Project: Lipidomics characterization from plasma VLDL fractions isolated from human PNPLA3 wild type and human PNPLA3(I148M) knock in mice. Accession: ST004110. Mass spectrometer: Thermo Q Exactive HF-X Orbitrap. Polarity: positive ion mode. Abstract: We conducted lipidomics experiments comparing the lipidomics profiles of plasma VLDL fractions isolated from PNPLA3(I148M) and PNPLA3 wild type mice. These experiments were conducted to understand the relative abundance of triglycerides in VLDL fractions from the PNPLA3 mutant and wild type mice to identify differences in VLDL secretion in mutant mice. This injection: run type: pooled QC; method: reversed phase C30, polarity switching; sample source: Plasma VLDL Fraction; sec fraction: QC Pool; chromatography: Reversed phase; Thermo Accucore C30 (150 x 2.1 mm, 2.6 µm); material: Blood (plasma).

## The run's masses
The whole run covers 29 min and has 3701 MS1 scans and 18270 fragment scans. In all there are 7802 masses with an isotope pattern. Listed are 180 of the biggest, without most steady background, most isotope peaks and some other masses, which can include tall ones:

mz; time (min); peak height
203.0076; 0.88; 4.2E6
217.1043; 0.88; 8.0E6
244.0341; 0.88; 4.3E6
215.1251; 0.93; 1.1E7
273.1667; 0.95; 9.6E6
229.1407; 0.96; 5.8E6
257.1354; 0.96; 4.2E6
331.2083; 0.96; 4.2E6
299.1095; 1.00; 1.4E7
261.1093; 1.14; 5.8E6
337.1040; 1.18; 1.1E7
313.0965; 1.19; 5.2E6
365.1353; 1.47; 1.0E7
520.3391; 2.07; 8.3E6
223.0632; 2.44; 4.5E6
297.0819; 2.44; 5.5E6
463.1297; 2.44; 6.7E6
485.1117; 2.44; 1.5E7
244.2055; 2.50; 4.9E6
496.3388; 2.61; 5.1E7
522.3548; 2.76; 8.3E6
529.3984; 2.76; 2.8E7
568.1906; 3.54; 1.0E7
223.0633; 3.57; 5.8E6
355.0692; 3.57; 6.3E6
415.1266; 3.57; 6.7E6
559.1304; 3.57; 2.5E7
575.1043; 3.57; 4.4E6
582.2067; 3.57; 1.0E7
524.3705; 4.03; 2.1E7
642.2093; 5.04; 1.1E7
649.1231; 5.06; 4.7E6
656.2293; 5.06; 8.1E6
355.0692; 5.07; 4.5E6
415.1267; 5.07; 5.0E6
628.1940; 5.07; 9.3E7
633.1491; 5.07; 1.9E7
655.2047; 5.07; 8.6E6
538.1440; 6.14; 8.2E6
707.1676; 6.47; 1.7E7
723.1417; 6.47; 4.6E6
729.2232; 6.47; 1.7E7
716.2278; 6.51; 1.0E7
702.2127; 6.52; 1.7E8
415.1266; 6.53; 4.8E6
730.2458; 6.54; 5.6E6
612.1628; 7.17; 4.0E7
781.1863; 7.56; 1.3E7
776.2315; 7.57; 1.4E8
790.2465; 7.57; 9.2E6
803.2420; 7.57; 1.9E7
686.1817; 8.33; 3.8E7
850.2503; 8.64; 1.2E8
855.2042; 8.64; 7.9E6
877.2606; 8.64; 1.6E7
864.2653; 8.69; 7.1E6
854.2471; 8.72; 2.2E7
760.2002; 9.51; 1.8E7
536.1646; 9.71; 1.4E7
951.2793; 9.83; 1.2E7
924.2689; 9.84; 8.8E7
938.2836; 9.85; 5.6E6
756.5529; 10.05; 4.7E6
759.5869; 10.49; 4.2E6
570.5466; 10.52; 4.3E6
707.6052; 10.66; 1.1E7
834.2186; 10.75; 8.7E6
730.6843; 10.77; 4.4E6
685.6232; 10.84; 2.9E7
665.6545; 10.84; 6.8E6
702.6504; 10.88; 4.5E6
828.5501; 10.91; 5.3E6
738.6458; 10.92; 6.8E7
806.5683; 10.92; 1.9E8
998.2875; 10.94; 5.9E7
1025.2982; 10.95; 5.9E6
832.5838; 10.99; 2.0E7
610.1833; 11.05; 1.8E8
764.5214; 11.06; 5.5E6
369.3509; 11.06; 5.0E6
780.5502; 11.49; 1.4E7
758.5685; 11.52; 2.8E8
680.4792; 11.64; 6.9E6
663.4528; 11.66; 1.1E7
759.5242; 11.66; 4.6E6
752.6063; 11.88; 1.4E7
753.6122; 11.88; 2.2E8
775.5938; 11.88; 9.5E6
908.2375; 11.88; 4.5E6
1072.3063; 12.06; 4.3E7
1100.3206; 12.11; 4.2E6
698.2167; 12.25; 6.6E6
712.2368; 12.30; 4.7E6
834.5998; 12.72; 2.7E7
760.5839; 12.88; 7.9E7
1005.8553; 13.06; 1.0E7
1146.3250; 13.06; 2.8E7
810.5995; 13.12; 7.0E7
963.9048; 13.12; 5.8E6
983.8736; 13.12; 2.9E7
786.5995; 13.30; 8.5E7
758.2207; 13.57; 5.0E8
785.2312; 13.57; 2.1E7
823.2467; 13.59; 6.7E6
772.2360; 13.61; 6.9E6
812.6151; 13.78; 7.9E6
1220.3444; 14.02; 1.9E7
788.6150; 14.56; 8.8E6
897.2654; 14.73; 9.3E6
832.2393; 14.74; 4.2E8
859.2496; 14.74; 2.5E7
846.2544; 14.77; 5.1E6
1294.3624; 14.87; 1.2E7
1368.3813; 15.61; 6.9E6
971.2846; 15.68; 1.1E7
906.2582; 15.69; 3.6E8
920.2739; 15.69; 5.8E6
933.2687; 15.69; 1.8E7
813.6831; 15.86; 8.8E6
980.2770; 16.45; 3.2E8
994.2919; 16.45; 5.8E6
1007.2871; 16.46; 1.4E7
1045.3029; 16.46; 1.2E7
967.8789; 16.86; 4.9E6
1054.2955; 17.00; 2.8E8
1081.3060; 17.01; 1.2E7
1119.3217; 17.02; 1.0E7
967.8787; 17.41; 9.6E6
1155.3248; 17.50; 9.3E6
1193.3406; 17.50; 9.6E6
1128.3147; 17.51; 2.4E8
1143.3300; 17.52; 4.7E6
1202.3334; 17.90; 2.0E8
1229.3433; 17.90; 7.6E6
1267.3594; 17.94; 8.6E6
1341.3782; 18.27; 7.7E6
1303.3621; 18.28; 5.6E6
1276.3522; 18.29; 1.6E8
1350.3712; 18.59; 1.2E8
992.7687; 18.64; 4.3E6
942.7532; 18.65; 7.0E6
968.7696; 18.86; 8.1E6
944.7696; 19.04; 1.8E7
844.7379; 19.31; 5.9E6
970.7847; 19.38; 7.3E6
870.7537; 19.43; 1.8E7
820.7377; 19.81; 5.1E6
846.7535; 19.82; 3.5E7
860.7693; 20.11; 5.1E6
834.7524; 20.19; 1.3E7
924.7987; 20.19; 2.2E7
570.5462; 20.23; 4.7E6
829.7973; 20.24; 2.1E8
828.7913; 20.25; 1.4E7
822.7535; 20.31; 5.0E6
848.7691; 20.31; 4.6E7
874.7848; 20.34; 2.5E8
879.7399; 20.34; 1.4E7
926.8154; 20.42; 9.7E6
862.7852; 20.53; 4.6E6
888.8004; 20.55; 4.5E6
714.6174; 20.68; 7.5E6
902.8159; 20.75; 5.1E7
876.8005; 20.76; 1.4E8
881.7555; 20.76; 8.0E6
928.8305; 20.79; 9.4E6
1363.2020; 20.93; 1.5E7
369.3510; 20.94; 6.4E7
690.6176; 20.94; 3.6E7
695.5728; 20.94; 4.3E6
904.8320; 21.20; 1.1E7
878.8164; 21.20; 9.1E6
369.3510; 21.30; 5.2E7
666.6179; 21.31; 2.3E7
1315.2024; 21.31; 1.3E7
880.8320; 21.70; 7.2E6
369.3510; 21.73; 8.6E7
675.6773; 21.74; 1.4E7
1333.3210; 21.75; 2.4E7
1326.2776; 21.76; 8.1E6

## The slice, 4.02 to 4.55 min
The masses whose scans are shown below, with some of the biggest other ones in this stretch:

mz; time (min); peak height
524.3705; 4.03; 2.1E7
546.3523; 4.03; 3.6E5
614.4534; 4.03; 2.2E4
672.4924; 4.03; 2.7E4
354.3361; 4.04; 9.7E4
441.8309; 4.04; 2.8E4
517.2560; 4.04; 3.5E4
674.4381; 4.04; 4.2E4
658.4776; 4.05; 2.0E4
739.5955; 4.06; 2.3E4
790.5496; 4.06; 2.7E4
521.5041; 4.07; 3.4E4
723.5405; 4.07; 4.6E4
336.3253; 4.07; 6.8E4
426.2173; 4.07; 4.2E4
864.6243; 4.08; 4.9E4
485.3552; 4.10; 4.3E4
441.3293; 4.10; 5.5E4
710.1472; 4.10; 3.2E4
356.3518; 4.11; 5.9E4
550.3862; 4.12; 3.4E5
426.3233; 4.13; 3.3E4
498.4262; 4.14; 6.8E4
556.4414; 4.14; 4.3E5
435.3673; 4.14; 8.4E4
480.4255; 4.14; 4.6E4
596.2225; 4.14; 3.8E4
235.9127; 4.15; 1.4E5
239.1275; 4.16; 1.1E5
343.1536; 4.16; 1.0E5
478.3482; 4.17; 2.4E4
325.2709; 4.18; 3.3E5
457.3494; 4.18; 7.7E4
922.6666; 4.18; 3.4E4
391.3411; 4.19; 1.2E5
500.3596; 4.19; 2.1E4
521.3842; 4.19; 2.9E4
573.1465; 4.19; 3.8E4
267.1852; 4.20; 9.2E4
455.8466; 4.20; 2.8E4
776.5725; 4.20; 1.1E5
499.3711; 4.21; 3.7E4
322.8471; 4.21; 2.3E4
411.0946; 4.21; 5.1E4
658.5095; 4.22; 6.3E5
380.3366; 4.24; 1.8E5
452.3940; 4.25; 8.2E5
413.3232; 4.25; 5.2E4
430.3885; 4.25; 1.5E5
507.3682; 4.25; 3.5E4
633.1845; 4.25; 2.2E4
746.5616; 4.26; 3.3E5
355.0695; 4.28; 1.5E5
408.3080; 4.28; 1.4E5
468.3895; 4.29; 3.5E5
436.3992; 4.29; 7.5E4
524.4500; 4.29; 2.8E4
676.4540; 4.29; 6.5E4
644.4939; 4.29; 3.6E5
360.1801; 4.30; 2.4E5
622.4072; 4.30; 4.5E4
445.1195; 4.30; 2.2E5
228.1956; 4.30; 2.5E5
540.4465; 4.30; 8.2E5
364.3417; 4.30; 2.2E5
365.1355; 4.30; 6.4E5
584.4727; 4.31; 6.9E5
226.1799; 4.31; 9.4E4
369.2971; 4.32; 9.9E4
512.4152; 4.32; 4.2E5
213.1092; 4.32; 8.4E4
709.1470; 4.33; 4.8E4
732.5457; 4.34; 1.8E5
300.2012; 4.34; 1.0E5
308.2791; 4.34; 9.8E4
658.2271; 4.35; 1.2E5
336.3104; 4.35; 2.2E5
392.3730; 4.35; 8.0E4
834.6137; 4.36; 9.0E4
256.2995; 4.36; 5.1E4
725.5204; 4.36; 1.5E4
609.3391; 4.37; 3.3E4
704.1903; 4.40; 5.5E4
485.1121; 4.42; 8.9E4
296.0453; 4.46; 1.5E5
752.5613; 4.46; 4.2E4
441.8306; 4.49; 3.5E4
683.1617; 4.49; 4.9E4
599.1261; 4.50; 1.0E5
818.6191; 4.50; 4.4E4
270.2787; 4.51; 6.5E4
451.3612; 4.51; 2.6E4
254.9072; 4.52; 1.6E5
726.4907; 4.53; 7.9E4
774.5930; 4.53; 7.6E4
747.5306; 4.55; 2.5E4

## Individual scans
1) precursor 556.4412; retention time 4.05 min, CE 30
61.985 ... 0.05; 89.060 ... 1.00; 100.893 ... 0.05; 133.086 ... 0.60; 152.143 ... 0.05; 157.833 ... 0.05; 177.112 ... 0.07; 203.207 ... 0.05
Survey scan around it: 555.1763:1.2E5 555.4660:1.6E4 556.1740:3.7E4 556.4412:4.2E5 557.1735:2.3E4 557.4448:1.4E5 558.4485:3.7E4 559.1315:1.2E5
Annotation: Tentatively Octaethylene glycol monododecyl ether, CCCCCCCCCCCCOCCOCCOCCOCCOCCOCCOCCOCCO or a related isomer (C28H58O9, [M+NH4]+). Likely class: Organooxygen compounds.
Candidates for C28H58O9 [M+NH4]+, with the chance of each:
- 0.41 Octaethylene glycol monododecyl ether, CCCCCCCCCCCCOCCOCCOCCOCCOCCOCCOCCOCCO
- 0.59 none of these
Fragment ions:
- m/z 89.060 C4H9O2+
- m/z 133.086 C6H13O3+
- m/z 152.143 C10H18N+
- m/z 177.112 C8H17O4+

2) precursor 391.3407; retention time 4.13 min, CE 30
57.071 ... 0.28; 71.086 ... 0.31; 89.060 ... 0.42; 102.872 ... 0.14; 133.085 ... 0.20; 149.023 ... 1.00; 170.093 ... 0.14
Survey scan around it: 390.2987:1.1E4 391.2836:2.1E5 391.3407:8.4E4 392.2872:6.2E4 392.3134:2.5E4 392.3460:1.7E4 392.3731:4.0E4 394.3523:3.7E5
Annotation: Ion formula probably C22H47O5+. The spectrum may be mixed.

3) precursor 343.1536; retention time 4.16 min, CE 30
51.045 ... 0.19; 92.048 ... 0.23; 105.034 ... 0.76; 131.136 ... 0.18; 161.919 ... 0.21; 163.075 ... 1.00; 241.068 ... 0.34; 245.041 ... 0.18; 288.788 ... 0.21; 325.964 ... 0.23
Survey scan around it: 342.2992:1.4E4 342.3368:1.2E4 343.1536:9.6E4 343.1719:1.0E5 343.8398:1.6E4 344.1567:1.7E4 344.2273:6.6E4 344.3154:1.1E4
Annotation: Tentatively Di(propylene glycol) dibenzoate, CC(COCC(C)OC(=O)c1ccccc1)OC(=O)c1ccccc1 or a related isomer (C20H22O5, [M+H]+). The spectrum may be mixed.
Candidates for C20H22O5 [M+H]+, with the chance of each:
- 0.46 Di(propylene glycol) dibenzoate, CC(COCC(C)OC(=O)c1ccccc1)OC(=O)c1ccccc1
- 0.22 2-(2-benzoyloxypropoxy)propyl benzoate, CC(COC(=O)c1ccccc1)OCC(C)OC(=O)c1ccccc1
- 0.09 3-(3-benzoyloxypropoxy)propyl benzoate, O=C(OCCCOCCCOC(=O)c1ccccc1)c1ccccc1
- 0.07 3-(2-benzoyloxypropoxy)propyl benzoate, CC(COCCCOC(=O)c1ccccc1)OC(=O)c1ccccc1
- 0.16 none of these
Fragment ions:
- m/z 105.034 C7H5O+
- m/z 163.075 C10H11O2+

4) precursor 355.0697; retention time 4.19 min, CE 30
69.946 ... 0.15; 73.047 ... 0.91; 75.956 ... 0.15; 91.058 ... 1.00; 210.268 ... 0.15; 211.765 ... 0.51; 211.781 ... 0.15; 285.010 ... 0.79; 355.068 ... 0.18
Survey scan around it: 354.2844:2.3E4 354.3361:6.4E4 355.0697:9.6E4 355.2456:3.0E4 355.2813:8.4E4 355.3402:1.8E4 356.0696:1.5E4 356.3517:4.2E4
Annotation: Reads as siloxane background ion. The spectrum may be mixed.

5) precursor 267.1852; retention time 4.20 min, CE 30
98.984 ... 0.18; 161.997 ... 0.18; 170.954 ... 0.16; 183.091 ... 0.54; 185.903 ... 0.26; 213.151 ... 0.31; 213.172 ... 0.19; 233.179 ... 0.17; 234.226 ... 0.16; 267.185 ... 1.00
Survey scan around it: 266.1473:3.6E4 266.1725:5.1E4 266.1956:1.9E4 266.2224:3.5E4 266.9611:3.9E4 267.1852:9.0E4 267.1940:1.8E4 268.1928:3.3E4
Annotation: Ion formula probably C18H23N2+. The spectrum may be mixed.

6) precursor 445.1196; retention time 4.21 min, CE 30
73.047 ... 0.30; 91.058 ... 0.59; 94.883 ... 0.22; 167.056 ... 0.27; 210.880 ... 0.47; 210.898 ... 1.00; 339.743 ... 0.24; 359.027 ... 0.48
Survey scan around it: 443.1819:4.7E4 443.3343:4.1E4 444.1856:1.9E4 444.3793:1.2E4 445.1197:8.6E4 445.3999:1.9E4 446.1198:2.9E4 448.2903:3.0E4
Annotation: Reads as siloxane background ion.

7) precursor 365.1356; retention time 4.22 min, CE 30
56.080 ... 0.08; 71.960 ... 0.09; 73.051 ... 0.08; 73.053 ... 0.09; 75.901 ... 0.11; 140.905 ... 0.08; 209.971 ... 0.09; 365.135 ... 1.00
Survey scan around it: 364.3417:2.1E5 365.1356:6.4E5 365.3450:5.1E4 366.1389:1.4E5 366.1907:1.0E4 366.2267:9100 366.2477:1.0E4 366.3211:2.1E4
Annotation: Ion formula probably C20H22NaO5+. Another ion of the same compound would help confirm this.

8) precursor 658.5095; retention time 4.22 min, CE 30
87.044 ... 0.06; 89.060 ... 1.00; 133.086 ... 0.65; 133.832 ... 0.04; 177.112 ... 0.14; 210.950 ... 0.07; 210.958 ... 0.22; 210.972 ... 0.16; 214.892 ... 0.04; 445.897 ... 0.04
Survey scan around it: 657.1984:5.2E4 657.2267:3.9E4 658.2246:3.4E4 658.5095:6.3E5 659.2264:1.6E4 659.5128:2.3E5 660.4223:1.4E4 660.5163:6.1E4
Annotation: C33H72NO11+; most likely C33H68O11 as [M+NH4]+. No structure assigned. Likely class: Organooxygen compounds.
Candidates for C33H68O11 [M+NH4]+, with the chance of each:
- 0.15 C13-Alcohol-10-ethoxylate, CCCCCCCCCCCCCOCCOCCOCCOCCOCCOCCOCCOCCOCCOCCO
- 0.15 CCCCCCCCCCCC(C)OCCOCCOCCOCCOCCOCCOCCOCCOCCOCCO
- 0.05 CC(C)CCCCCCCCCCOCCOCCOCCOCCOCCOCCOCCOCCOCCOCCO
- 0.65 none of these
Fragment ions:
- m/z 87.044 C4H7O2+
- m/z 89.060 C4H9O2+
- m/z 133.086 C6H13O3+
- m/z 177.112 C8H17O4+

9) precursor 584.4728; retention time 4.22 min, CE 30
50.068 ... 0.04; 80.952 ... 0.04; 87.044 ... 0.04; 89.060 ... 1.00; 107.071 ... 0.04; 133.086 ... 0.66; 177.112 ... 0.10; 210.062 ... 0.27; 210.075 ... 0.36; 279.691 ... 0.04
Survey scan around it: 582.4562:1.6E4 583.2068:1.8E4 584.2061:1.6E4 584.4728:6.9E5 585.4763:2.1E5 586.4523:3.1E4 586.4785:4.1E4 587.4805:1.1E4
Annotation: Composition C30H66NO9+; not identified further. Likely class: Organooxygen compounds.
Fragment ions:
- m/z 87.044 C4H7O2+
- m/z 89.060 C4H9O2+
- m/z 133.086 C6H13O3+
- m/z 177.112 C8H17O4+
- m/z 210.062 C6H12NO7+

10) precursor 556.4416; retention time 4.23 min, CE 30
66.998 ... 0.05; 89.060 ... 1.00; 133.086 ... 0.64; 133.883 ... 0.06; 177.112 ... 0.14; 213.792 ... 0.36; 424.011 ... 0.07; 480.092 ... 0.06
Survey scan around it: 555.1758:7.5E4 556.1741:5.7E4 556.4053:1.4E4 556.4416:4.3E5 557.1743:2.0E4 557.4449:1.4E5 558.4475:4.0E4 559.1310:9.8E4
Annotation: Tentatively Octaethylene glycol monododecyl ether, CCCCCCCCCCCCOCCOCCOCCOCCOCCOCCOCCOCCO or a related isomer (C28H58O9, [M+NH4]+). Likely class: Organooxygen compounds.
Candidates for C28H58O9 [M+NH4]+, with the chance of each:
- 0.44 Octaethylene glycol monododecyl ether, CCCCCCCCCCCCOCCOCCOCCOCCOCCOCCOCCOCCO
- 0.56 none of these
Fragment ions:
- m/z 89.060 C4H9O2+
- m/z 133.086 C6H13O3+
- m/z 177.112 C8H17O4+

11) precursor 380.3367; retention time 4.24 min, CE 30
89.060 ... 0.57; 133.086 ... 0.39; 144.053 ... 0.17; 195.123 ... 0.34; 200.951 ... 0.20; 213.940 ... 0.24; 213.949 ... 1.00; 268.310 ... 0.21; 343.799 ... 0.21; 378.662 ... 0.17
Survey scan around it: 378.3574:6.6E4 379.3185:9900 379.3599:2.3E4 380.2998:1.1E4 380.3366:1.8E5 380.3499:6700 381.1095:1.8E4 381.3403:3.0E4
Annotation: Ion formula probably C20H46NO5+. Some main peaks are unassigned, so the spectrum may be mixed.

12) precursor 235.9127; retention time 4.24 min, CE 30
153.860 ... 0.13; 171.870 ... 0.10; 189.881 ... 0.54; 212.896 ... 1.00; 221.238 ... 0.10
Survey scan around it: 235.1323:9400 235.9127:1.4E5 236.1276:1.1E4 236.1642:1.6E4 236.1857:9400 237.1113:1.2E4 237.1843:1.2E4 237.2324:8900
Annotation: Reads as inorganic or metal-containing ion.

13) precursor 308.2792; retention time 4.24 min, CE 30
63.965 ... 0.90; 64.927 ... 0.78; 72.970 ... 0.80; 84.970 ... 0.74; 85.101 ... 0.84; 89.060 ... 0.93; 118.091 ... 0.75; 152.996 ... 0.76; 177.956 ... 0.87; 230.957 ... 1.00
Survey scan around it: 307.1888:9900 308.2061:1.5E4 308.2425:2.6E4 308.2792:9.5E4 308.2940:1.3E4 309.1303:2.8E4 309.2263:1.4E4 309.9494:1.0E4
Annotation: Ion formula probably C16H38NO4+. Another ion of the same compound would help confirm this. Some main peaks are unassigned, so the spectrum may be mixed.

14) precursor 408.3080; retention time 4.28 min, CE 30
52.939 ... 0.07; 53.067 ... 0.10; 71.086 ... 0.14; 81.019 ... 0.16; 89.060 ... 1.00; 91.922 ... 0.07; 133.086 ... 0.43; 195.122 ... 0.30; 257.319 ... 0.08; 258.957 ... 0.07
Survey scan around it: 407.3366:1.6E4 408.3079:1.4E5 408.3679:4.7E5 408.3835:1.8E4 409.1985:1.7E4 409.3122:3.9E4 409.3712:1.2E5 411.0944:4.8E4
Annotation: Low-mass fragments fit 133.086 C6H13O3+, 89.060 C4H9O2+, 71.086 C5H11+. Possible markers: 133.086 (polyethylene glycol unit), 89.060 (polyethylene glycol unit). The spectrum may be mixed.

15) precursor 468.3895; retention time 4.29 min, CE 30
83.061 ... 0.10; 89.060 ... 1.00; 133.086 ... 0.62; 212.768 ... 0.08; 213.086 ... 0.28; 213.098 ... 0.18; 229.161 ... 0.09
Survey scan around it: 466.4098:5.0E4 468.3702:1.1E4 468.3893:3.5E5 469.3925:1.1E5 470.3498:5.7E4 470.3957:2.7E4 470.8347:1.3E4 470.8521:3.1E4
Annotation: C24H54NO7+; most likely C24H50O7 as [M+NH4]+. No structure assigned. Likely class: Organooxygen compounds. This scan alone may not settle the call.
Candidates for C24H50O7 [M+NH4]+, with the chance of each:
- 0.10 Hexaethylene glycol monododecyl ether, CCCCCCCCCCCCOCCOCCOCCOCCOCCOCCO
- 0.07 CCCCCCCCCCC(C)OCCOCCOCCOCCOCCOCCO (in silico)
- 0.03 CC(C)CC(C)CC(CC(C)C)OCCOCCOCCOCCOCCOCCO
- 0.80 none of these

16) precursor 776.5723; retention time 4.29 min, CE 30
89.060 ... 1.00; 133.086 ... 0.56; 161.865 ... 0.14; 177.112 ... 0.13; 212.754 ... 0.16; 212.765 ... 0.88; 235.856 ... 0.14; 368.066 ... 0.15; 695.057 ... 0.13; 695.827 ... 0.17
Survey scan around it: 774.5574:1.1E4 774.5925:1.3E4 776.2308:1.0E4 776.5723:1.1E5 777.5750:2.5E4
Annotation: Ion formula probably C38H82NO14+. This spectrum alone may not be enough to confirm it.

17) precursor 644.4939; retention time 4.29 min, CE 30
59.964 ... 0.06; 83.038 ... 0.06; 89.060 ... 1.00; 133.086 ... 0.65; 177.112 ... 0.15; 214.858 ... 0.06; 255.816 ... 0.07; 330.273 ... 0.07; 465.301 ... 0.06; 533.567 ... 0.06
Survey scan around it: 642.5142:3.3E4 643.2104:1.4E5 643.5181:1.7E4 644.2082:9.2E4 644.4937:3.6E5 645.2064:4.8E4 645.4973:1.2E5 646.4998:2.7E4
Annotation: C32H70NO11+; most likely C32H66O11 as [M+NH4]+. No structure assigned. Likely class: Organooxygen compounds.
Candidates for C32H66O11 [M+NH4]+, with the chance of each:
- 0.20 CCCCCCCCCCCCOCCOCCOCCOCCOCCOCCOCCOCCOCCOCCO
- 0.06 CC(C)CC(C)CC(CC(C)C)OCCOCCOCCOCCOCCOCCOCCOCCOCCOCCO
- 0.04 CCCCCCCCCCC(C)OCCOCCOCCOCCOCCOCCOCCOCCOCCOCCO (in silico)
- 0.70 none of these
Fragment ions:
- m/z 89.060 C4H9O2+
- m/z 133.086 C6H13O3+
- m/z 177.112 C8H17O4+

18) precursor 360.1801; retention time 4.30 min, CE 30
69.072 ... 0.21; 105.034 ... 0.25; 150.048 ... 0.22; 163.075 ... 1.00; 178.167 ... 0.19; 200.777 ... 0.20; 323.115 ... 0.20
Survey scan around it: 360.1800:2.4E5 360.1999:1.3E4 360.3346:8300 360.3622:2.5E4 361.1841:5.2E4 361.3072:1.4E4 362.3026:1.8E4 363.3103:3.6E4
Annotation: Ion formula probably C20H26NO5+.
Fragment ions:
- m/z 105.034 C7H5O+
- m/z 163.075 C10H11O2+

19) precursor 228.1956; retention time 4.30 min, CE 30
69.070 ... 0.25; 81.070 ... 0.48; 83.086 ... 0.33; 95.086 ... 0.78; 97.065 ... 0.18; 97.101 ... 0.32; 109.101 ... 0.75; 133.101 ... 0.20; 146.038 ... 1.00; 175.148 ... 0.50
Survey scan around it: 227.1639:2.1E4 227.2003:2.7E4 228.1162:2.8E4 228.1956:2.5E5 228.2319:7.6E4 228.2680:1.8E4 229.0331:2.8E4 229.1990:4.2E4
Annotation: Composition C13H26NO2+; not identified further.
Fragment ions:
- m/z 69.070 C5H9+
- m/z 81.070 C6H9+
- m/z 83.086 C6H11+
- m/z 95.086 C7H11+
- m/z 97.065 C6H9O+
- m/z 97.101 C7H13+
- m/z 109.101 C8H13+
- m/z 133.101 C10H13+
- m/z 175.148 C13H19+ (loss of 2 H2O + NH3)

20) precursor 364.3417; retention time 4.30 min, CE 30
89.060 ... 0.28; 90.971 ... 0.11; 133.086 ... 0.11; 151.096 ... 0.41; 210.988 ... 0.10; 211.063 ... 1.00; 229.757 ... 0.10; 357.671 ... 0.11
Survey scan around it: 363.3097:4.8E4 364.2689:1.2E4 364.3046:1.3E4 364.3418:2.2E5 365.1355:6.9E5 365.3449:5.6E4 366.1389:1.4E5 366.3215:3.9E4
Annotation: Ion formula probably C20H46NO4+. Some main peaks are unassigned, so the spectrum may be mixed.

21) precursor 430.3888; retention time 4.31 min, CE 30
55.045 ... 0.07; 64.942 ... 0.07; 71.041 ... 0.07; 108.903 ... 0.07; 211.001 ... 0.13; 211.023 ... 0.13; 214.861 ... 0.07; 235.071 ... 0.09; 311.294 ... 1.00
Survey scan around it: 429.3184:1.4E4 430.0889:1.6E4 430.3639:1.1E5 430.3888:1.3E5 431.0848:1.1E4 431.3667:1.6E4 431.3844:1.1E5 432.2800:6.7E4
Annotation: Ion formula probably C25H52NO4+.

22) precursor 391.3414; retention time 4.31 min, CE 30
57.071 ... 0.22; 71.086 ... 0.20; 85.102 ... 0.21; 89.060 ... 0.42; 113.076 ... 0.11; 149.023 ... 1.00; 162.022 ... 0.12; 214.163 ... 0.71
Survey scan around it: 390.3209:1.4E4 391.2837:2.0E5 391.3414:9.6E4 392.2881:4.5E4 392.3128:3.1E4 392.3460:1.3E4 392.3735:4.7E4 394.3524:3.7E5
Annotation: Ion formula probably C22H47O5+. The spectrum may be mixed.

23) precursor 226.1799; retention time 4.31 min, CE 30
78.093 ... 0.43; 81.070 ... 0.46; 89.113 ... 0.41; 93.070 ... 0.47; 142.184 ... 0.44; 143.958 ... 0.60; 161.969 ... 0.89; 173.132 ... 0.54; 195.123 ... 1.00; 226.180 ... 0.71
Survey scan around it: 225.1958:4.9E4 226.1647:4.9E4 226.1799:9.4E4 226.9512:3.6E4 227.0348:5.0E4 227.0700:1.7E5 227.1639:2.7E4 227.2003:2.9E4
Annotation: Ion formula probably C13H24NO2+. This scan alone may not settle the call. Some main peaks are unassigned, so the spectrum may be mixed. The spectrum may be mixed.

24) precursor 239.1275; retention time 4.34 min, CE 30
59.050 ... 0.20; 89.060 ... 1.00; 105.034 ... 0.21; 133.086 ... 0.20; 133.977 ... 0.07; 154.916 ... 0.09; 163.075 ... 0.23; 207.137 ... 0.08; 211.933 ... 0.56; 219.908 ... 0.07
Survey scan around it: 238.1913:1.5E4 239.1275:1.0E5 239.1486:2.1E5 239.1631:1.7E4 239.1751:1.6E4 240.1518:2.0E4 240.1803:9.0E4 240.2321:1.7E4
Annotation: C13H19O4+; most likely C13H18O4 as [M+H]+. No structure assigned. The spectrum may be mixed.
Fragment ions:
- m/z 59.050 C3H7O+
- m/z 89.060 C4H9O2+
- m/z 105.034 C7H5O+
- m/z 133.086 C6H13O3+
- m/z 163.075 C10H11O2+ (loss of C3H8O2)

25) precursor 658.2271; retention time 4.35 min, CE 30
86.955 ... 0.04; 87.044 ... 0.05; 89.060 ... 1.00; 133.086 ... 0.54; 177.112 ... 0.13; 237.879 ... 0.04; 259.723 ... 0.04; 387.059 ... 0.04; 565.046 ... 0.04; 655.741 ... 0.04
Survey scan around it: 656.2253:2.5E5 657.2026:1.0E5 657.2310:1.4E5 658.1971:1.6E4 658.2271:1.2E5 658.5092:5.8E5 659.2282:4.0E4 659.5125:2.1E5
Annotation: Candidate ion formulas, none certain: C36H36NO11+ 0.72. The first would be C36H35NO11 as [M+H]+. Assuming C36H36NO11+: assigned product ions: 177.112 C8H17O4+, 133.086 C6H13O3+, 89.060 C4H9O2+, 87.044 C4H7O2+. The spectrum may be mixed.

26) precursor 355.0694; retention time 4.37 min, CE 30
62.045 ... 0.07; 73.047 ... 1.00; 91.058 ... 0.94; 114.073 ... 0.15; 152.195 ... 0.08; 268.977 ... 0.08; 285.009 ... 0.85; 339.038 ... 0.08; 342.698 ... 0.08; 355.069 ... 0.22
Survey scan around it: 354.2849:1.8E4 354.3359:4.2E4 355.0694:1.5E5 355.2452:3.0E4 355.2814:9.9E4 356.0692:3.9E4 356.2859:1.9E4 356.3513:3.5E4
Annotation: Reads as siloxane background ion. The spectrum may be mixed.

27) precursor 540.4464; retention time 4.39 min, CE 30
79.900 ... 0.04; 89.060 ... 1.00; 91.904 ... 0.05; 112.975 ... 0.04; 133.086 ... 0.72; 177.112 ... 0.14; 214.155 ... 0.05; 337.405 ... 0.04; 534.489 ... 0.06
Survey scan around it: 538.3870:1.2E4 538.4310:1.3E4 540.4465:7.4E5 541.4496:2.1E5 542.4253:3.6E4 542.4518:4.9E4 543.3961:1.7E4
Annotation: Tentatively CCCCCCCCCCCCCCOCCOCCOCCOCCOCCOCCOCCO or a related isomer (C28H58O8, [M+NH4]+). Likely class: Organooxygen compounds.
Candidates for C28H58O8 [M+NH4]+, with the chance of each:
- 0.35 CCCCCCCCCCCCCCOCCOCCOCCOCCOCCOCCOCCO
- 0.65 none of these

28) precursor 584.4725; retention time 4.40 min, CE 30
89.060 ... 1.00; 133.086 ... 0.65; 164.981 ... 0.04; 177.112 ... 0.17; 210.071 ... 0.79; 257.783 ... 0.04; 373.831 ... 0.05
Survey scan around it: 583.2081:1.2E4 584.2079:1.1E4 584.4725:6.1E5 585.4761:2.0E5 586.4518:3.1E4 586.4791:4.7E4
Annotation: Tentatively CCCCCCCCCCCCCCOCCOCCOCCOCCOCCOCCOCCOCCO or a related isomer (C30H62O9, [M+NH4]+). Likely class: Organooxygen compounds.
Candidates for C30H62O9 [M+NH4]+, with the chance of each:
- 0.34 CCCCCCCCCCCCCCOCCOCCOCCOCCOCCOCCOCCOCCO
- 0.66 none of these
Fragment ions:
- m/z 89.060 C4H9O2+
- m/z 133.086 C6H13O3+
- m/z 177.112 C8H17O4+

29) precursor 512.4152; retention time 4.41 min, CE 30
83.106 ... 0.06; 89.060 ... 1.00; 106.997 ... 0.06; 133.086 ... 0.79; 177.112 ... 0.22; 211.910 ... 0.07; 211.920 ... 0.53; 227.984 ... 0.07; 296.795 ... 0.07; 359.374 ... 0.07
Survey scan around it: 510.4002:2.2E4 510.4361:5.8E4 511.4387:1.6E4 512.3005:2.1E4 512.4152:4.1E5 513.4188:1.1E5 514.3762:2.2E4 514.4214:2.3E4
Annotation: C26H58NO8+; most likely C26H54O8 as [M+NH4]+. No structure assigned. Likely class: Organooxygen compounds.
Fragment ions:
- m/z 89.060 C4H9O2+
- m/z 106.997 C2H3O5+
- m/z 133.086 C6H13O3+
- m/z 177.112 C8H17O4+

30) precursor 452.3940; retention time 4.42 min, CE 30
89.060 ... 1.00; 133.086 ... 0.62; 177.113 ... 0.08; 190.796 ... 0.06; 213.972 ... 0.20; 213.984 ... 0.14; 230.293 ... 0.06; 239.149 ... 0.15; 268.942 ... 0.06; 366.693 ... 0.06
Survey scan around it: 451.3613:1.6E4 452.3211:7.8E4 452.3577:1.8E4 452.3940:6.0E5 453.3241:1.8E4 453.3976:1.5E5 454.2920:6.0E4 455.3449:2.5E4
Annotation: [M+NH4]+ of C24H50O6; probably CCCCCCCCCCCCCCOCCOCCOCCOCCOCCO or a near isomer. Likely class: Organooxygen compounds. This scan alone may not settle the call.
Fragment ions:
- m/z 239.149 C10H23O6+

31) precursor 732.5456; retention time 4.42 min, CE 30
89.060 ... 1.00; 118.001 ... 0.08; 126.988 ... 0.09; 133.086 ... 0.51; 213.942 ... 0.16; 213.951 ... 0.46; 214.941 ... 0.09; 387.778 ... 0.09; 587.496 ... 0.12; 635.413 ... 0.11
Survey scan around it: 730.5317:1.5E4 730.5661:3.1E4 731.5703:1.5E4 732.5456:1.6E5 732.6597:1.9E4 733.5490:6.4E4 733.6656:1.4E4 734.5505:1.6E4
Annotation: Ion formula probably C36H78NO13+.
Candidates for C36H74O13 [M+NH4]+, with the chance of each:
- 0.39 CCCCCCCCCCCCOCCOCCOCCOCCOCCOCCOCCOCCOCCOCCOCCOCCO
- 0.61 none of these
Fragment ions:
- m/z 89.060 C4H9O2+
- m/z 133.086 C6H13O3+

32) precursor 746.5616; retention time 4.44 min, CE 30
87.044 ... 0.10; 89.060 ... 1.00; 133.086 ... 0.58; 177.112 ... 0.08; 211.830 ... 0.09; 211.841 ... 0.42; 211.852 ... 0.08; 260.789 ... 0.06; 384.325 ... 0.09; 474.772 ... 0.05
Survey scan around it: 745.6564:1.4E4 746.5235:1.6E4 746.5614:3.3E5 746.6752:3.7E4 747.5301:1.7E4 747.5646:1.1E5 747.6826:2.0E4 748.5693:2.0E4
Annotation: Tentatively CCCCCCCCCCCCCOCCOCCOCCOCCOCCOCCOCCOCCOCCOCCOCCOCCO or a related isomer (C37H76O13, [M+NH4]+). Likely class: Organooxygen compounds.
Candidates for C37H76O13 [M+NH4]+, with the chance of each:
- 0.39 CCCCCCCCCCCCCOCCOCCOCCOCCOCCOCCOCCOCCOCCOCCOCCOCCO
- 0.04 CC(C)CCCCCCCCCCOCCOCCOCCOCCOCCOCCOCCOCCOCCOCCOCCOCCO
- 0.57 none of these
Fragment ions:
- m/z 87.044 C4H7O2+
- m/z 89.060 C4H9O2+
- m/z 133.086 C6H13O3+
- m/z 177.112 C8H17O4+

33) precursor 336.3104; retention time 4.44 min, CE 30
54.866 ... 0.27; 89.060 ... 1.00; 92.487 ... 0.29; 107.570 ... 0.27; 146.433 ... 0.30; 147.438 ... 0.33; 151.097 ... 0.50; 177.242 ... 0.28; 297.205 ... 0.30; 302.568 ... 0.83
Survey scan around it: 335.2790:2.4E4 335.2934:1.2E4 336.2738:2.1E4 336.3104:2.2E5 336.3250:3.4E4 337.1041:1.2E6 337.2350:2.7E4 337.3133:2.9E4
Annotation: Ion formula probably C18H42NO4+. Some main peaks are unassigned, so the spectrum may be mixed.

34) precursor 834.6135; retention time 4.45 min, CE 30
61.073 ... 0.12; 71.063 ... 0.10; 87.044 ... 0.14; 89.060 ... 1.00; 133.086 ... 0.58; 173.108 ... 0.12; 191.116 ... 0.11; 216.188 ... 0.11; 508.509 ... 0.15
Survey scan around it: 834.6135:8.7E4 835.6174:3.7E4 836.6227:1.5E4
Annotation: Tentatively CCCCCCCCCCCCCOCCOCCOCCOCCOCCOCCOCCOCCOCCOCCOCCOCCOCCOCCO or a related isomer (C41H84O15, [M+NH4]+).
Candidates for C41H84O15 [M+NH4]+, with the chance of each:
- 0.38 CCCCCCCCCCCCCOCCOCCOCCOCCOCCOCCOCCOCCOCCOCCOCCOCCOCCOCCO
- 0.62 none of these
Fragment ions:
- m/z 87.044 C4H7O2+
- m/z 89.060 C4H9O2+
- m/z 133.086 C6H13O3+
- m/z 216.188 C16H24+•

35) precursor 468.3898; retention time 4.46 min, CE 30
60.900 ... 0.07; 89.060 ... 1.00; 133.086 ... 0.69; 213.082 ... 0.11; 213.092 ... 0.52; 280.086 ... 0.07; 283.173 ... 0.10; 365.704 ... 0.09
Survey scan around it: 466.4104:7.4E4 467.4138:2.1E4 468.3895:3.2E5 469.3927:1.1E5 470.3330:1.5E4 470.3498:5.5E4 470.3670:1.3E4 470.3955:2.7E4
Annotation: C24H54NO7+; most likely C24H50O7 as [M+NH4]+. No structure assigned. Likely class: Organooxygen compounds.
Candidates for C24H50O7 [M+NH4]+, with the chance of each:
- 0.14 Hexaethylene glycol monododecyl ether, CCCCCCCCCCCCOCCOCCOCCOCCOCCOCCO
- 0.10 CCCCCCCCCCC(C)OCCOCCOCCOCCOCCOCCO (in silico)
- 0.05 CC(C)CC(C)CC(CC(C)C)OCCOCCOCCOCCOCCOCCO
- 0.71 none of these

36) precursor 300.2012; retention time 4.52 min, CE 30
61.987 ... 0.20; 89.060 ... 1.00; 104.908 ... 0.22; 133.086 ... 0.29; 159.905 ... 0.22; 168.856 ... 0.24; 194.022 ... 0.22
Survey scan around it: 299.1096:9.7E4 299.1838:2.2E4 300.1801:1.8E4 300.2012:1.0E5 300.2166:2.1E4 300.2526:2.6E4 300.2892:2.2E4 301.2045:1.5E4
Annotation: Composition C12H30NO7+; not identified further. Another ion of the same compound would help confirm this.
Fragment ions:
- m/z 89.060 C4H9O2+
- m/z 133.086 C6H13O3+

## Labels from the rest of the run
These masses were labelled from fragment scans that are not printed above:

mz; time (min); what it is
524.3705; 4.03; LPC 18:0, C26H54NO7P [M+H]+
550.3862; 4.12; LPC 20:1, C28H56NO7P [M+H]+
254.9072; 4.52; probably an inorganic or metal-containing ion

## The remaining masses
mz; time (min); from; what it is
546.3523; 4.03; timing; probably [M+Na]+ of the molecule that gives 524.3705 (LPC 18:0)
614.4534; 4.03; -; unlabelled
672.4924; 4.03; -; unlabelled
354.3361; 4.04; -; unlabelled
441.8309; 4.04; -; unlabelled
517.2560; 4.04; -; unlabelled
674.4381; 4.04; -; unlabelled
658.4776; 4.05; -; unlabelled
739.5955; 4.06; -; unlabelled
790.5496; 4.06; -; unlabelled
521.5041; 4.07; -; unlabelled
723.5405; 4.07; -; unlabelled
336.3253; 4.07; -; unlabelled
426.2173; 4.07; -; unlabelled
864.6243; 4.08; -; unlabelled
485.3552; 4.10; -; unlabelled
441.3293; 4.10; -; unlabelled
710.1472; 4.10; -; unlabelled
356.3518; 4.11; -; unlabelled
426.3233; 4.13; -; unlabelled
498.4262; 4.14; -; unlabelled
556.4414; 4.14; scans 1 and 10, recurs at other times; tentatively Octaethylene glycol monododecyl ether or an isomer, C28H58O9 [M+NH4]+, usually a lab contaminant (perhaps background, or a peak's tail)
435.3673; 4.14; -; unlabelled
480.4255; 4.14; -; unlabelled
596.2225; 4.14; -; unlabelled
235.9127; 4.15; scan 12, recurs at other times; probably an inorganic or metal-containing ion (perhaps background, or a peak's tail)
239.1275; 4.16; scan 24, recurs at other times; probably C13H18O4 [M+H]+ (the spectrum may be mixed) (perhaps background, or a peak's tail)
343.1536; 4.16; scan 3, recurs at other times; tentatively Di(propylene glycol) dibenzoate or an isomer, C20H22O5 [M+H]+ (the spectrum may be mixed), usually a lab contaminant (perhaps background, or a peak's tail)
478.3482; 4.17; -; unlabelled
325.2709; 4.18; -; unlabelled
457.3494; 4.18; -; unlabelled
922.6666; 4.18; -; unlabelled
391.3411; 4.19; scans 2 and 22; tentatively C22H47O5+ (the spectrum may be mixed)
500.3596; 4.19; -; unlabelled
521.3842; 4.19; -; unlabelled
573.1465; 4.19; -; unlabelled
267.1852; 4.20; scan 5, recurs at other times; tentatively C18H23N2+ (the spectrum may be mixed) (perhaps background, or a peak's tail)
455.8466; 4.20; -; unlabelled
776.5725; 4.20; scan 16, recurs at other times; tentatively C38H82NO14+ (perhaps background, or a peak's tail)
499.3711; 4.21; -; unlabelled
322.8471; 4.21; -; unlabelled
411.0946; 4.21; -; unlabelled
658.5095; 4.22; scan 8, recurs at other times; probably C33H68O11 [M+NH4]+ (perhaps background, or a peak's tail)
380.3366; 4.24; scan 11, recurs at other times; tentatively C20H46NO5+ (the spectrum may be mixed) (perhaps background, or a peak's tail)
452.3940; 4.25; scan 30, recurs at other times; likely CCCCCCCCCCCCCCOCCOCCOCCOCCOCCO or an isomer, C24H50O6 [M+NH4]+, usually a lab contaminant (perhaps background, or a peak's tail)
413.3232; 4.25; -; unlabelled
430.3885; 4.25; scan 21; tentatively C25H52NO4+
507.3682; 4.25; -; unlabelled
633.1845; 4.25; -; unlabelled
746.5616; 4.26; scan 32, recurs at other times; tentatively CCCCCCCCCCCCCOCCOCCOCCOCCOCCOCCOCCOCCOCCOCCOCCOCCO or an isomer, C37H76O13 [M+NH4]+, usually a lab contaminant (perhaps background, or a peak's tail)
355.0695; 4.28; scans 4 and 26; probably a siloxane background ion
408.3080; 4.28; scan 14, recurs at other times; unlabelled (perhaps background, or a peak's tail)
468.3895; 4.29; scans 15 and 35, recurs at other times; probably C24H50O7 [M+NH4]+ (perhaps background, or a peak's tail)
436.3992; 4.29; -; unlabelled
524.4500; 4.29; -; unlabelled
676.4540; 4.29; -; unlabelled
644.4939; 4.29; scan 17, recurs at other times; probably C32H66O11 [M+NH4]+ (perhaps background, or a peak's tail)
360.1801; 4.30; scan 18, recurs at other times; tentatively C20H26NO5+ (perhaps background, or a peak's tail)
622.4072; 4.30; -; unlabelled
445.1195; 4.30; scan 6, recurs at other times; probably a siloxane background ion (perhaps background, or a peak's tail)
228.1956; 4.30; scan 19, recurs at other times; C13H26NO2+ (perhaps background, or a peak's tail)
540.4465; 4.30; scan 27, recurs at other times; tentatively CCCCCCCCCCCCCCOCCOCCOCCOCCOCCOCCOCCO or an isomer, C28H58O8 [M+NH4]+, usually a lab contaminant (perhaps background, or a peak's tail)
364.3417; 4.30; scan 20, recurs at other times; tentatively C20H46NO4+ (the spectrum may be mixed) (perhaps background, or a peak's tail)
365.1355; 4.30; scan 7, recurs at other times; tentatively C20H22NaO5+ (perhaps background, or a peak's tail)
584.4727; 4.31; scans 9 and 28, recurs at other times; tentatively CCCCCCCCCCCCCCOCCOCCOCCOCCOCCOCCOCCOCCO or an isomer, C30H62O9 [M+NH4]+, usually a lab contaminant (perhaps background, or a peak's tail)
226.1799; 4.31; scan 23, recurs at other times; tentatively C13H24NO2+ (the spectrum may be mixed) (perhaps background, or a peak's tail)
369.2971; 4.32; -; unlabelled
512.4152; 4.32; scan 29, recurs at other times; probably C26H54O8 [M+NH4]+ (perhaps background, or a peak's tail)
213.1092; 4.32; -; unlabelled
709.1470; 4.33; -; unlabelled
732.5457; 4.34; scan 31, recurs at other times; tentatively C36H78NO13+ (perhaps background, or a peak's tail)
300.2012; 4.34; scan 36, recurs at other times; probably C12H30NO7+ (perhaps background, or a peak's tail)
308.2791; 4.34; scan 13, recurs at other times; tentatively C16H38NO4+ (the spectrum may be mixed) (perhaps background, or a peak's tail)
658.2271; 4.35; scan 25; unlabelled
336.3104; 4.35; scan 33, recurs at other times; tentatively C18H42NO4+ (the spectrum may be mixed) (perhaps background, or a peak's tail)
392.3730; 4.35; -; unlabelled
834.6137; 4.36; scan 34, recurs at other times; tentatively CCCCCCCCCCCCCOCCOCCOCCOCCOCCOCCOCCOCCOCCOCCOCCOCCOCCOCCO or an isomer, C41H84O15 [M+NH4]+, usually a lab contaminant (perhaps background, or a peak's tail)
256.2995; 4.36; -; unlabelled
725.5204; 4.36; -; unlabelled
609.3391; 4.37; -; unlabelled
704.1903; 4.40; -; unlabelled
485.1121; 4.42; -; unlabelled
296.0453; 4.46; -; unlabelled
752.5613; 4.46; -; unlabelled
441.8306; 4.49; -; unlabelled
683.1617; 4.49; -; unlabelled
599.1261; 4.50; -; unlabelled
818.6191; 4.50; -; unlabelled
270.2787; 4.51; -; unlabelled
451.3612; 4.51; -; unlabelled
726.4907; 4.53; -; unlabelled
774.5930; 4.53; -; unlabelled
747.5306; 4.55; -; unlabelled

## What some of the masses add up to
- At 4.03 min, 2 masses probably come from one molecule, LPC 18:0 (C26H54NO7P): 524.3705 [M+H]+ and 546.3523 [M+Na]+.